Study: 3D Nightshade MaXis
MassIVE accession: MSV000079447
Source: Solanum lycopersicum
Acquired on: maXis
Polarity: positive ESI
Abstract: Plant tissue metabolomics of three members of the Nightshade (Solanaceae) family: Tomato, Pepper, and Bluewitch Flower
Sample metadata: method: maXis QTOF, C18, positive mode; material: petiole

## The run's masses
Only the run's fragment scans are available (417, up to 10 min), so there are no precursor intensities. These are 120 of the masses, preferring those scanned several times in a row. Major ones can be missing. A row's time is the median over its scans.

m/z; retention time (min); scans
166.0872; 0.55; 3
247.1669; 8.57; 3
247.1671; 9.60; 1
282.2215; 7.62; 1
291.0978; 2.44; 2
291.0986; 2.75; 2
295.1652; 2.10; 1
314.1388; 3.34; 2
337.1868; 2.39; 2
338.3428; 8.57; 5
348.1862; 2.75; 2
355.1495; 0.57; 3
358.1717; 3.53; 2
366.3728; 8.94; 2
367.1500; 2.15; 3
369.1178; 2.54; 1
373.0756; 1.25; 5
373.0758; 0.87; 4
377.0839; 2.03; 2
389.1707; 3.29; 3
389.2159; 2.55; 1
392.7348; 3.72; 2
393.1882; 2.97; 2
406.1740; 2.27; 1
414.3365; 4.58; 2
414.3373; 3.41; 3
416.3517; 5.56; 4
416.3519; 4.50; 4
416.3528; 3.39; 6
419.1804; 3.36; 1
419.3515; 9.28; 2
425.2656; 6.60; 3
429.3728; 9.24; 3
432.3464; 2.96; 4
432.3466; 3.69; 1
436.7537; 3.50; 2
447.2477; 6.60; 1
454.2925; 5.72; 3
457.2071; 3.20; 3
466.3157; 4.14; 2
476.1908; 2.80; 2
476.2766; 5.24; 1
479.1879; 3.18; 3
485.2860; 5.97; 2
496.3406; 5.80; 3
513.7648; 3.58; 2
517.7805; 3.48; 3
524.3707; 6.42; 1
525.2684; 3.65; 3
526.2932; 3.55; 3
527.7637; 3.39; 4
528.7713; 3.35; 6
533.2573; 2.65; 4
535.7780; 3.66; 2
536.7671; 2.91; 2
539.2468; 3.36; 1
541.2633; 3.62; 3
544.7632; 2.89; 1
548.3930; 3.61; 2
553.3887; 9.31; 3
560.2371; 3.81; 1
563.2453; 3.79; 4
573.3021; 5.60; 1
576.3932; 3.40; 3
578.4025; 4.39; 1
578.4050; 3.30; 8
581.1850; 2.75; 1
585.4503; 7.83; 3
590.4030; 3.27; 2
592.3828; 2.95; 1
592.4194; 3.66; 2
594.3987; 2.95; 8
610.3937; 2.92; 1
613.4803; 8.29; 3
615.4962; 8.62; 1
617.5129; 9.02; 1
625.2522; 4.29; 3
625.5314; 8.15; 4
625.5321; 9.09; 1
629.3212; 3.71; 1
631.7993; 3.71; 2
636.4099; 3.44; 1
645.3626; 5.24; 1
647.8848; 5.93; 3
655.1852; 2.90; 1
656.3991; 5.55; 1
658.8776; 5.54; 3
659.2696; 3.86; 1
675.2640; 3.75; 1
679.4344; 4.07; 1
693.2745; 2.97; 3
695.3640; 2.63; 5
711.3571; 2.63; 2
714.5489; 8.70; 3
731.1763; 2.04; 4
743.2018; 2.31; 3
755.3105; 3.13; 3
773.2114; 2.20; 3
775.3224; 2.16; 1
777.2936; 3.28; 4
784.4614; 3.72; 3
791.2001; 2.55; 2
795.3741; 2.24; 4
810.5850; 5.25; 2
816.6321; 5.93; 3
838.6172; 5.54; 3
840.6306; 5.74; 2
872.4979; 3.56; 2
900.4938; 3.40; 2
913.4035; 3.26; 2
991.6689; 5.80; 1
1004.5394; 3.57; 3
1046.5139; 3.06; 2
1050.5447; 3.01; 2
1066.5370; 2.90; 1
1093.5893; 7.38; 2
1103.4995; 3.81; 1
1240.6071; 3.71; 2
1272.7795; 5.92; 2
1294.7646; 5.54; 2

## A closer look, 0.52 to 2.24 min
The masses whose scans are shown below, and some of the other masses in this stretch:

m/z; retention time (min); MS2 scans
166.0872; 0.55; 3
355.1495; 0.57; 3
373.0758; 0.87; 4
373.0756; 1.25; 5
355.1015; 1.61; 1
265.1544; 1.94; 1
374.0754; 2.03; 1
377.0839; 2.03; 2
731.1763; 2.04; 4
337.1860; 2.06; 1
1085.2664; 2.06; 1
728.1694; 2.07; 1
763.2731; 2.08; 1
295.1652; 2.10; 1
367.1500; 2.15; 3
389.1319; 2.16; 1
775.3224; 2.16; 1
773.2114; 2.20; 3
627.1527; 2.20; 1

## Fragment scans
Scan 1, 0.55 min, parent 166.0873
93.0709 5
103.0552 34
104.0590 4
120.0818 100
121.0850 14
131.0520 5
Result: Best structure, with high confidence: Phenylalanine, NC(Cc1ccccc1)C(=O)O (C9H11NO2, [M+H]+). (p = 0.94). Class: Carboxylic acids and derivatives.
Assigned peaks: 93.0709 = C7H9+; 103.0552 = C8H7+; 120.0818 = C8H10N+ phenylalanine immonium
Candidates for C9H11NO2 [M+H]+, with the chance of each: 0.94 Phenylalanine, NC(Cc1ccccc1)C(=O)O; 0.06 not listed

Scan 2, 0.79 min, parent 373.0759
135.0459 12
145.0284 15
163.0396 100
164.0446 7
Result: Ion C15H17O11+, likely [M+H]+ of C15H16O11; structure open. (p = 0.99).
Assigned peaks: 145.0284 = C9H5O2+; 163.0396 = C9H7O3+
Candidates for C15H16O11 [M+H]+, with the chance of each: 0.48 2-O-caffeoylglucaric acid, O=C(C=Cc1ccc(O)c(O)c1)OC(C(=O)O)C(O)C(O)C(O)C(=O)O; 0.08 2-caffeoylaltraric acid, O=C(O)C(O)C(O)C(O)C(O)(C(=O)O)C(=O)C=Cc1ccc(O)c(O)c1; 0.04 O=C(C=Cc1ccc(O)c(O)c1)OC(=O)C(O)C(O)C(O)C(O)C(=O)O; 0.40 not listed

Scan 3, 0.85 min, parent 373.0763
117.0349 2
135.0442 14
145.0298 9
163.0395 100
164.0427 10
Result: Ion C15H17O11+, likely [M+H]+ of C15H16O11; structure open. (p = 0.99).
Assigned peaks: 135.0442 = C8H7O2+; 145.0298 = C9H5O2+; 163.0395 = C9H7O3+
Candidates for C15H16O11 [M+H]+, with the chance of each: 0.48 2-O-caffeoylglucaric acid, O=C(C=Cc1ccc(O)c(O)c1)OC(C(=O)O)C(O)C(O)C(O)C(=O)O; 0.08 2-caffeoylaltraric acid, O=C(O)C(O)C(O)C(O)C(O)(C(=O)O)C(=O)C=Cc1ccc(O)c(O)c1; 0.04 O=C(C=Cc1ccc(O)c(O)c1)OC(=O)C(O)C(O)C(O)C(O)C(=O)O; 0.40 not listed

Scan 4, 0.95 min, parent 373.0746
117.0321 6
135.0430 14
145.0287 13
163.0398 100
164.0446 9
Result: Ion C15H17O11+, likely [M+H]+ of C15H16O11; structure open. (p = 0.99).
Assigned peaks: 145.0287 = C9H5O2+; 163.0398 = C9H7O3+
Candidates for C15H16O11 [M+H]+, with the chance of each: 0.48 2-O-caffeoylglucaric acid, O=C(C=Cc1ccc(O)c(O)c1)OC(C(=O)O)C(O)C(O)C(O)C(=O)O; 0.08 2-caffeoylaltraric acid, O=C(O)C(O)C(O)C(O)C(O)(C(=O)O)C(=O)C=Cc1ccc(O)c(O)c1; 0.04 O=C(C=Cc1ccc(O)c(O)c1)OC(=O)C(O)C(O)C(O)C(O)C(=O)O; 0.40 not listed

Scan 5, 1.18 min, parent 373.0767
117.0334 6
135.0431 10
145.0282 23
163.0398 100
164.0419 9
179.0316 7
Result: Ion C15H17O11+, likely [M+H]+ of C15H16O11; structure open. (p = 0.99).
Assigned peaks: 117.0334 = C8H5O+; 145.0282 = C9H5O2+; 163.0398 = C9H7O3+
Candidates for C15H16O11 [M+H]+, with the chance of each: 0.48 2-O-caffeoylglucaric acid, O=C(C=Cc1ccc(O)c(O)c1)OC(C(=O)O)C(O)C(O)C(O)C(=O)O; 0.08 2-caffeoylaltraric acid, O=C(O)C(O)C(O)C(O)C(O)(C(=O)O)C(=O)C=Cc1ccc(O)c(O)c1; 0.04 O=C(C=Cc1ccc(O)c(O)c1)OC(=O)C(O)C(O)C(O)C(O)C(=O)O; 0.40 not listed

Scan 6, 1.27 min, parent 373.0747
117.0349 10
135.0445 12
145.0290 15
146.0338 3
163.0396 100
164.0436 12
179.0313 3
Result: Ion C15H17O11+, likely [M+H]+ of C15H16O11; structure open. (p = 0.99).
Assigned peaks: 117.0349 = C8H5O+; 135.0445 = C8H7O2+; 145.0290 = C9H5O2+; 163.0396 = C9H7O3+
Candidates for C15H16O11 [M+H]+, with the chance of each: 0.48 2-O-caffeoylglucaric acid, O=C(C=Cc1ccc(O)c(O)c1)OC(C(=O)O)C(O)C(O)C(O)C(=O)O; 0.08 2-caffeoylaltraric acid, O=C(O)C(O)C(O)C(O)C(O)(C(=O)O)C(=O)C=Cc1ccc(O)c(O)c1; 0.04 O=C(C=Cc1ccc(O)c(O)c1)OC(=O)C(O)C(O)C(O)C(O)C(=O)O; 0.40 not listed

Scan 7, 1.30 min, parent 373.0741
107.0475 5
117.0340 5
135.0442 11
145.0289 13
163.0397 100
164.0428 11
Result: Ion C15H17O11+, likely [M+H]+ of C15H16O11; structure open. (p = 0.99).
Assigned peaks: 117.0340 = C8H5O+; 135.0442 = C8H7O2+; 145.0289 = C9H5O2+; 163.0397 = C9H7O3+
Candidates for C15H16O11 [M+H]+, with the chance of each: 0.48 2-O-caffeoylglucaric acid, O=C(C=Cc1ccc(O)c(O)c1)OC(C(=O)O)C(O)C(O)C(O)C(=O)O; 0.08 2-caffeoylaltraric acid, O=C(O)C(O)C(O)C(O)C(O)(C(=O)O)C(=O)C=Cc1ccc(O)c(O)c1; 0.04 O=C(C=Cc1ccc(O)c(O)c1)OC(=O)C(O)C(O)C(O)C(O)C(=O)O; 0.40 not listed

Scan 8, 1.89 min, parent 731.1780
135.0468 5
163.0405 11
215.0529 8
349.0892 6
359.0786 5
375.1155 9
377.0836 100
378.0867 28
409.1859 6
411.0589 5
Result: Ion formula C32H36NaO18+; adduct and structure open. (p = 1.00). Class: Organooxygen compounds.
Assigned peaks: 163.0405 = C9H7O3+; 215.0529 = C7H12NaO6+; 359.0786 = C18H15O8+; 411.0589 = C17H15O12+

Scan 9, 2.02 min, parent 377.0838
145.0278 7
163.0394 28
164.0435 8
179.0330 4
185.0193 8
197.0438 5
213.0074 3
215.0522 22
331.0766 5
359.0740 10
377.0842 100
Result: Tentative: Chlorogenic Acid (C16H18O9, [M+Na]+), O=C(C=Cc1ccc(O)c(O)c1)OC1CC(O)(C(=O)O)CC(O)C1O, or a close isomer. The spectrum does not separate it from Cryptochlorogenic acid (O=C(C=Cc1ccc(O)c(O)c1)OC1C(O)CC(O)(C(=O)O)CC1O). Belongs to Organic oxygen compounds > Organooxygen compounds.
Assigned peaks: 163.0394 = C9H7O3+; 179.0330 = C7H8NaO4+; 197.0438 = C7H10NaO5+; 215.0522 = C7H12NaO6+; 359.0740 = C16H16NaO8+; 377.0842 = precursor

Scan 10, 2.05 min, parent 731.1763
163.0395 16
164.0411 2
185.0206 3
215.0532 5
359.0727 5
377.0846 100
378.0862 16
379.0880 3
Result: Comes out with scan 9, and together they fit one molecule, C16H18O9, as [M+Na]+ there and [2M+Na]+ here. So this ion is probably C32H36NaO18+.
Assigned peaks: 163.0395 = C9H7O3+; 215.0532 = C7H12NaO6+

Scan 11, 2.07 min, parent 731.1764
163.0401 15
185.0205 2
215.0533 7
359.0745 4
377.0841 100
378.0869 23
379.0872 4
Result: Appears at about the same time as scan 9, and the two masses fit one molecule, C16H18O9, as [M+Na]+ there and [2M+Na]+ here. The ion is then C32H36NaO18+.
Assigned peaks: 163.0401 = C9H7O3+; 215.0533 = C7H12NaO6+; 359.0745 = C16H16NaO8+

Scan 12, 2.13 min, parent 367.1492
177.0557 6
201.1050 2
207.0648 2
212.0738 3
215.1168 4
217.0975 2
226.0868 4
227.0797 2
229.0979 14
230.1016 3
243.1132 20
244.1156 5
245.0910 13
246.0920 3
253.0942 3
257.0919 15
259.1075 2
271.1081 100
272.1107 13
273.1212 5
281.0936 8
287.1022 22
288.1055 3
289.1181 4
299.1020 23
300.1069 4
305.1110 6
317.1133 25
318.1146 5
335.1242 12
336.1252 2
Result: Ion C17H23N2O7+, likely [M+H]+ of C17H22N2O7; structure open. (p = 0.97).
Assigned peaks: 177.0557 = C10H9O3+; 229.0979 = C13H13N2O2+; 243.1132 = C14H15N2O2+; 245.0910 = C10H15NO6+•; 257.0919 = C14H13N2O3+; 271.1081 = C15H15N2O3+; 281.0936 = C16H13N2O3+; 287.1022 = C15H15N2O4+; 317.1133 = C16H17N2O5+; 335.1242 = C16H19N2O6+

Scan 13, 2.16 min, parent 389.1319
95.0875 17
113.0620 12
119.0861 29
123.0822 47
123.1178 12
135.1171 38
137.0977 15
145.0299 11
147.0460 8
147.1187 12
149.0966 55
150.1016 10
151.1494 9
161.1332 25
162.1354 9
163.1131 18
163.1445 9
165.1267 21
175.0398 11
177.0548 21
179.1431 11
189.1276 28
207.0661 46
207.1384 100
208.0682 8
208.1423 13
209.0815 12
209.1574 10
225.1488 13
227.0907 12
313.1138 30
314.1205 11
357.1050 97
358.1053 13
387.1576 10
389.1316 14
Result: Elutes with scan 12, and together they fit one molecule, C17H22N2O7, as [M+H]+ there and [M+Na]+ here. The ion is then C17H22N2NaO7+.
Assigned peaks: 119.0861 = C9H11+; 123.1178 = C9H15+; 135.1171 = C10H15+; 137.0977 = C9H13O+; 145.0299 = C9H5O2+; 149.0966 = C10H13O+; 151.1494 = C11H19+; 161.1332 = C12H17+; 163.1131 = C11H15O+; 165.1267 = C9H18NaO+; 175.0398 = C10H7O3+; 177.0548 = C10H9O3+; 179.1431 = C12H19O+; 189.1276 = C13H17O+; 207.0661 = C11H11O4+; 207.1384 = C13H19O2+; 209.0815 = C11H13O4+; 225.1488 = C13H21O3+; 227.0907 = C9H16NaO5+; 357.1050 = C16H18N2NaO6+; 389.1316 = precursor

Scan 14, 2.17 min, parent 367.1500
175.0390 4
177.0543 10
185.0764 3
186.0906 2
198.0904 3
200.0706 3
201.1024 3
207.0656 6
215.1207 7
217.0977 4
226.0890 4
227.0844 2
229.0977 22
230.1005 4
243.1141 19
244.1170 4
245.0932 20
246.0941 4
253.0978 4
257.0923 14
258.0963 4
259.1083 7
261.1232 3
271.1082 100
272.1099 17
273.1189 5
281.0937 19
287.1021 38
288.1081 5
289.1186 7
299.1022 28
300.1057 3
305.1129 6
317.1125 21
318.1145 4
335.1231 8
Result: Ion C17H23N2O7+, likely [M+H]+ of C17H22N2O7; structure open. (p = 0.96).
Assigned peaks: 177.0543 = C10H9O3+; 207.0656 = C11H11O4+; 217.0977 = C12H13N2O2+; 229.0977 = C13H13N2O2+; 243.1141 = C14H15N2O2+; 245.0932 = C13H13N2O3+; 253.0978 = C15H13N2O2+; 257.0923 = C14H13N2O3+; 259.1083 = C14H15N2O3+; 271.1082 = C15H15N2O3+; 281.0937 = C16H13N2O3+; 287.1021 = C15H15N2O4+; 289.1186 = C15H17N2O4+; 299.1022 = C16H15N2O4+; 305.1129 = C15H17N2O5+; 317.1125 = C16H17N2O5+; 335.1231 = C16H19N2O6+

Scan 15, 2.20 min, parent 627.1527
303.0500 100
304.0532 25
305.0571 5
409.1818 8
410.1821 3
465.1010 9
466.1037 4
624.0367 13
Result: Ion formula C27H31O17+; adduct and structure open. (p = 0.99). Class: Flavonoids.
Assigned peaks: 303.0500 = C15H11O7+
Candidates, with the chance of each: 0.18 Delphinidin 3,5-diglucoside, OCC1OC(Oc2cc3c(OC4OC(CO)C(O)C(O)C4O)cc(O)cc3[o+]c2-c2cc(O)c(O)c(O)c2)C(O)C(O)C1O as [M]+; 0.08 q-Gal-glu, O=c1c(OC2OC(CO)C(O)C(O)C2O)c(-c2ccc(O)c(O)c2)oc2cc(OC3OC(CO)C(O)C(O)C3O)cc(O)c12 as [M+H]+; 0.74 not listed

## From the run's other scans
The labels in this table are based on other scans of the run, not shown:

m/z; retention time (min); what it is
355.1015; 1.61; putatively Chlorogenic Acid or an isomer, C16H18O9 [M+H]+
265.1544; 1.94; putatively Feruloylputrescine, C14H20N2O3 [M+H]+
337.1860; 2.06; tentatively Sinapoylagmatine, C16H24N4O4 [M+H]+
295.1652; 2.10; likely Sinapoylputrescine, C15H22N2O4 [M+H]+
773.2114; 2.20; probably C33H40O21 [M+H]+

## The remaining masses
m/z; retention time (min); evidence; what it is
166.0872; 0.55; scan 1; Phenylalanine, C9H11NO2 [M+H]+
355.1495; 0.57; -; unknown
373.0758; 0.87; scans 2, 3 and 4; probably C15H16O11 [M+H]+
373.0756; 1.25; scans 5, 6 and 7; probably C15H16O11 [M+H]+
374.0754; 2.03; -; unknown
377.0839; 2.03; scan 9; tentatively Chlorogenic Acid or an isomer, C16H18O9 [M+Na]+
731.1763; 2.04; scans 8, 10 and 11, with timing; probably [2M+Na]+ of the molecule that gives 377.0839 (tentatively Chlorogenic Acid or an isomer)
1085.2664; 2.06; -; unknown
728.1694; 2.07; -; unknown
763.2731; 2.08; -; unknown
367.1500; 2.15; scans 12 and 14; probably C17H22N2O7 [M+H]+
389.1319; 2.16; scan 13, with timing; probably [M+Na]+ of the molecule that gives 367.1500 (C17H22N2O7)
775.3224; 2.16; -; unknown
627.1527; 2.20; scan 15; C27H31O17+

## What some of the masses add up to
- At 2.03 min, 2 masses probably come from one molecule, tentatively Chlorogenic Acid or an isomer (C16H18O9): 377.0839 [M+Na]+ and 731.1763 [2M+Na]+.
- At 2.15 min, 2 masses probably come from one molecule, C17H22N2O7: 367.1500 [M+H]+ and 389.1319 [M+Na]+.